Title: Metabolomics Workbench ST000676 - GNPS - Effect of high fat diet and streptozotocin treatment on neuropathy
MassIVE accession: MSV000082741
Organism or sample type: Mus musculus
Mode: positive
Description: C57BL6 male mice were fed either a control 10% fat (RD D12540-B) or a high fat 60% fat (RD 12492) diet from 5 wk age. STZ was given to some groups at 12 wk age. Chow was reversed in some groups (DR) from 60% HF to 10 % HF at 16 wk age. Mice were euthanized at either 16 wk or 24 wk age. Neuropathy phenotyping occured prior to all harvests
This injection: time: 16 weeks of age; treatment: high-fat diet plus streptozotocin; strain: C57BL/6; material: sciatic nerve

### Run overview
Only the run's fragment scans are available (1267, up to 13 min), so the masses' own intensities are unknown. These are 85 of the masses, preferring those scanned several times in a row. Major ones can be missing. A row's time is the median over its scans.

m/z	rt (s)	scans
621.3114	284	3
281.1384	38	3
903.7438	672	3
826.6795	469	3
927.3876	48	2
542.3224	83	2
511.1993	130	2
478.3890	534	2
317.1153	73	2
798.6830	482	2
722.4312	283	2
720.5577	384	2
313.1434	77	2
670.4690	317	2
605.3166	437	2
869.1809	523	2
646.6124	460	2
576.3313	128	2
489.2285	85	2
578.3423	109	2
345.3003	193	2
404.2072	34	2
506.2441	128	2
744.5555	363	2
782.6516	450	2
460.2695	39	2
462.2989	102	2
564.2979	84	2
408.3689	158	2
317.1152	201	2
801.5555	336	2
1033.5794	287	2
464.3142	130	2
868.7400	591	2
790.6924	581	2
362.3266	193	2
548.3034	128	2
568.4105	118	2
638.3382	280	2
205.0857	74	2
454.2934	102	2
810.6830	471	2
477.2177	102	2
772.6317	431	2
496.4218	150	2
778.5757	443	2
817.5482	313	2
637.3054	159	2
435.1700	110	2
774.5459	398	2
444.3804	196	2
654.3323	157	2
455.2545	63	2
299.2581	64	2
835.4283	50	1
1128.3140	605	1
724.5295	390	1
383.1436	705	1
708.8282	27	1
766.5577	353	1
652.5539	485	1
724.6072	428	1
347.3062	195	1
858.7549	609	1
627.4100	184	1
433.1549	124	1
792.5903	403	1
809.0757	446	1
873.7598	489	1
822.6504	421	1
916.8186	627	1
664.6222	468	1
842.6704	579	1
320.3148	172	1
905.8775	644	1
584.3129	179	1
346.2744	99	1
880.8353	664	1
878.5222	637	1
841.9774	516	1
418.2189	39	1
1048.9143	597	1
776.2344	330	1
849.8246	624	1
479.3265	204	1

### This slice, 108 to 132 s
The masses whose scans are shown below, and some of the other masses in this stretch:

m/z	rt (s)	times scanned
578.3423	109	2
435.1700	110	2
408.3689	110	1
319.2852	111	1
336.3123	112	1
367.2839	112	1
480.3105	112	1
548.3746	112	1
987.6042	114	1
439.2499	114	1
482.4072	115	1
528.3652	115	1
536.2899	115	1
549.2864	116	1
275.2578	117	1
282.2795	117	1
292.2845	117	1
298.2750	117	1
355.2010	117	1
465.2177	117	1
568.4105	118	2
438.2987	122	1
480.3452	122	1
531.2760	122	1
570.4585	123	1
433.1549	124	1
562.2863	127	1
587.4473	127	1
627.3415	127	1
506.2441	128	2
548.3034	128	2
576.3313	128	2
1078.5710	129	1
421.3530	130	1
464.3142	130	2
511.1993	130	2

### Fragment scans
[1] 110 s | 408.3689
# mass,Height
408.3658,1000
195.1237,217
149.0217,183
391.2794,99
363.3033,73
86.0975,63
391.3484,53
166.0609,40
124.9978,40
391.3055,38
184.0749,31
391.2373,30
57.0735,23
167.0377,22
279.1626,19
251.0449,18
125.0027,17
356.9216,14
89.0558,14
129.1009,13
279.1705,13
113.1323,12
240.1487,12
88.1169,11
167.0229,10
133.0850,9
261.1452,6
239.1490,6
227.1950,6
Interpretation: Tentative composition C22H50NO5+. The call may need more than this one scan.

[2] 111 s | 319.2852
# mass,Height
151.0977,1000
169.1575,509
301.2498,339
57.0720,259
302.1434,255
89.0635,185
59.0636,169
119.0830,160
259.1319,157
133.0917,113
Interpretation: Ion C18H39O4+, likely [M+H]+ of C18H38O4; structure open.

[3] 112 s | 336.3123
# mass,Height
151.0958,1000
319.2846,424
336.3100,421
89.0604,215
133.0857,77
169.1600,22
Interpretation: Elutes with scan 2, and together they fit one molecule, C18H38O4, as [M+H]+ there and [M+NH4]+ here. Neutral losses: NH3 to 319.2846. Fragment formulas: 319.2846 C18H39O4+, 151.0958 C6H15O4+. [M+NH4]+ of C18H38O4; probably Triethylene Glycol Monododecyl Ether, CCCCCCCCCCCCOCCOCCOCCO or a near isomer. Class: Organooxygen compounds.

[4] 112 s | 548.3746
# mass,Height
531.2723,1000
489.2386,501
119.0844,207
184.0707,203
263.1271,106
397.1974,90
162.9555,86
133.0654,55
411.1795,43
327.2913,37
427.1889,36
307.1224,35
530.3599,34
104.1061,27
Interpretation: Tentative composition C28H55NO7P+. This scan alone may not settle the call.

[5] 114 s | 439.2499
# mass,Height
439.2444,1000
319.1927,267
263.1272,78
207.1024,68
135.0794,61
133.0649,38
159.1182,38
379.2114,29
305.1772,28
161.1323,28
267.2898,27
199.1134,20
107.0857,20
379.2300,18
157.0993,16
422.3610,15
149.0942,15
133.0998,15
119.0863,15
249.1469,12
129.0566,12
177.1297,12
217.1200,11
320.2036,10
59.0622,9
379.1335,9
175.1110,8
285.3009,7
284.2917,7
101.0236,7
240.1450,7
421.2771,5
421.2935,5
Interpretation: By mass alone: 161.1323 C12H17+, 119.0863 C9H11+, 107.0857 C8H11+.

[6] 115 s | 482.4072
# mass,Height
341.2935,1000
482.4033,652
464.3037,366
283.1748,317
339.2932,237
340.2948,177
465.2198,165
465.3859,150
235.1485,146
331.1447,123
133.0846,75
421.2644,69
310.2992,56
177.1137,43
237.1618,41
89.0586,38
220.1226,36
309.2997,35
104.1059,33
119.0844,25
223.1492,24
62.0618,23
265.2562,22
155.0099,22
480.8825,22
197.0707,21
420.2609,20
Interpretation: Tentative composition C25H56NO7+. This scan alone may not settle the call.

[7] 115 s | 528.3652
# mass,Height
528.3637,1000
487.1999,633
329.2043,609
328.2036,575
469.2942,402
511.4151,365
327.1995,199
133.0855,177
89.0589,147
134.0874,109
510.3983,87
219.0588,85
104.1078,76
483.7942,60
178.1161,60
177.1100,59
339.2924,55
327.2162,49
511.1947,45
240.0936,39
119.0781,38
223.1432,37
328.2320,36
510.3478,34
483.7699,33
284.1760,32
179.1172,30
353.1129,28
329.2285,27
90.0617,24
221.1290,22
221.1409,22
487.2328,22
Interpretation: By mass alone: 104.1078 C5H14NO+, 89.0589 C4H9O2+.

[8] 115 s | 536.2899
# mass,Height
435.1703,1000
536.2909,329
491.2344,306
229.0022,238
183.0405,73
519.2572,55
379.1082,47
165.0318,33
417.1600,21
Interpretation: Ranked ion formulas (unconfirmed): C25H48NO7P2+, score 0.41.

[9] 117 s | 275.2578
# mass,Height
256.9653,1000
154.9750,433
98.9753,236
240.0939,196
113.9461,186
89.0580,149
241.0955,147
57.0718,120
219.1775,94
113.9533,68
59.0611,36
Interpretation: Tentative composition C16H35O3+. This ion alone may not settle the call.

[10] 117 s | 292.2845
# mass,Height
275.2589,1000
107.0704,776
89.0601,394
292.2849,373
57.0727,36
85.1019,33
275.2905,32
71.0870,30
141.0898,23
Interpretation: Assigned ions: 275.2589 C16H35O3+, 107.0704 C4H11O3+. [M+NH4]+ of C16H34O3; a weak lead is 2-(2-dodecoxyethoxy)ethanol, CCCCCCCCCCCCOCCOCCO or something close to it.

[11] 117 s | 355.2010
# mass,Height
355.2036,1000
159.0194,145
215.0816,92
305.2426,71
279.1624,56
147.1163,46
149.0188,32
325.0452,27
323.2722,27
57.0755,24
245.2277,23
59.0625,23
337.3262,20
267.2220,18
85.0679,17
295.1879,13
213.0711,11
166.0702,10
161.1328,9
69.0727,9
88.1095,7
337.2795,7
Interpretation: By mass alone: 161.1328 C12H17+, 147.1163 C11H15+.

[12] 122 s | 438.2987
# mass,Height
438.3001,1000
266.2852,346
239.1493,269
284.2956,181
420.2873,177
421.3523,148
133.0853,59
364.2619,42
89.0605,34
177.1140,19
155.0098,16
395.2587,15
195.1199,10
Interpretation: Neutral losses: H2O to 420.2873. Tentative composition C21H45NO6P+.

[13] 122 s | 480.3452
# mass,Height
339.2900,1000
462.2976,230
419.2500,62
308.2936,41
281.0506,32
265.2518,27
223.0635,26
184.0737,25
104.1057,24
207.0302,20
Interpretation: Peaks explained: 339.2900 C21H39O3+, 308.2936 C20H38NO+. Tentative composition C24H51NO6P+.

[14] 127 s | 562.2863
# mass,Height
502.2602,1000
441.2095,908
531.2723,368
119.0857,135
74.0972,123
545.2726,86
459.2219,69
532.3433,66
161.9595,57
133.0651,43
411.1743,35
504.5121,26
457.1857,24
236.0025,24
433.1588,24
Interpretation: By mass alone: 119.0857 C9H11+, 74.0972 C4H12N+.

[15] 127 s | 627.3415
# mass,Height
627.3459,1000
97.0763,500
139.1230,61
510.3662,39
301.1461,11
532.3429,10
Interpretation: By mass alone: 139.1230 C8H15N2+, 97.0763 C5H9N2+.

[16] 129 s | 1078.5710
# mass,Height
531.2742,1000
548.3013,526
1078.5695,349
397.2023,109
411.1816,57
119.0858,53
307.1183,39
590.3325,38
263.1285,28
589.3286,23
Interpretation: Tentative composition C66H80NO12+. This ion alone may not settle the call. Some main peaks are unassigned, so the spectrum may be mixed.

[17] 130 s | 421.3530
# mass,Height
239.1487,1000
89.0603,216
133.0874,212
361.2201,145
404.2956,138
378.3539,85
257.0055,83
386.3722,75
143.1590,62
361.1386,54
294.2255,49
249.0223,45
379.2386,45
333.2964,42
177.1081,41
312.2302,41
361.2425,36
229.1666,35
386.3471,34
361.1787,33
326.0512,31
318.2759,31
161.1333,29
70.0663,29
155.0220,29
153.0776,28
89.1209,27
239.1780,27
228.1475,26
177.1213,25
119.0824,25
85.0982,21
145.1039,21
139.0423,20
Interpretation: Tentative composition C23H49O6+. This scan alone may not settle the call.

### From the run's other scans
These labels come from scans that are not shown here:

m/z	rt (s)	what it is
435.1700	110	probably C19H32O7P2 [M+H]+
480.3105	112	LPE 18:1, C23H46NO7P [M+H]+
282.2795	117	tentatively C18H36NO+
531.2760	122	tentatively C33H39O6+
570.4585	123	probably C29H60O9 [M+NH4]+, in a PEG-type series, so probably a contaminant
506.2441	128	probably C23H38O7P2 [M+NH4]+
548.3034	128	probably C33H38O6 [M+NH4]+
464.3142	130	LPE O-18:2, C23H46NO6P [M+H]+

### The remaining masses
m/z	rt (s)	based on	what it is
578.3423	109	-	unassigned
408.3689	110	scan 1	tentatively C22H50NO5+
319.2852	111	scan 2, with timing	probably [M+H]+ of the molecule that gives 336.3123 (likely Triethylene Glycol Monododecyl Ether or an isomer), usually a lab contaminant
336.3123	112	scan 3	likely Triethylene Glycol Monododecyl Ether or an isomer, C18H38O4 [M+NH4]+, usually a lab contaminant
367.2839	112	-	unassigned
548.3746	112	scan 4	tentatively C28H55NO7P+
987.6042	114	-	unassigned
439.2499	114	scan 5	unassigned
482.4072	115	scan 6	tentatively C25H56NO7+, in a PEG-type series, so probably a contaminant
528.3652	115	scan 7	unassigned
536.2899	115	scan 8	unassigned
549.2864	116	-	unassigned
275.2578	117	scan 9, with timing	probably [M+H]+ of the molecule that gives 292.2845 (tentatively 2-(2-dodecoxyethoxy)ethanol or an isomer), usually a lab contaminant
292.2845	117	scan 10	tentatively 2-(2-dodecoxyethoxy)ethanol or an isomer, C16H34O3 [M+NH4]+, usually a lab contaminant
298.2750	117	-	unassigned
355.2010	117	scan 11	unassigned
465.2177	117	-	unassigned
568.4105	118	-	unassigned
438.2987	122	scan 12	tentatively C21H45NO6P+
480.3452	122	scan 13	tentatively C24H51NO6P+
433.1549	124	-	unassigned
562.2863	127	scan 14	unassigned
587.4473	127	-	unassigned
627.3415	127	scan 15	unassigned
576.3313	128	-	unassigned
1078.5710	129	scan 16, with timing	probably [2M+NH4]+ of the molecule that gives 548.3034 (C33H38O6)
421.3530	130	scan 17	tentatively C23H49O6+
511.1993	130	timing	probably [M+Na]+ of the molecule that gives 506.2441 (C23H38O7P2)

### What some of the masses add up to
- At 112 s, 2 masses probably come from one molecule, likely Triethylene Glycol Monododecyl Ether or an isomer (C18H38O4), usually a lab contaminant: 336.3123 [M+NH4]+ and 319.2852 [M+H]+.
- At 117 s, 2 masses probably come from one molecule, tentatively 2-(2-dodecoxyethoxy)ethanol or an isomer (C16H34O3), usually a lab contaminant: 292.2845 [M+NH4]+ and 275.2578 [M+H]+.
- At 128 s, 2 masses probably come from one molecule, C23H38O7P2: 506.2441 [M+NH4]+ and 511.1993 [M+Na]+.
- At 128 s, 2 masses probably come from one molecule, C33H38O6: 548.3034 [M+NH4]+ and 1078.5710 [2M+NH4]+.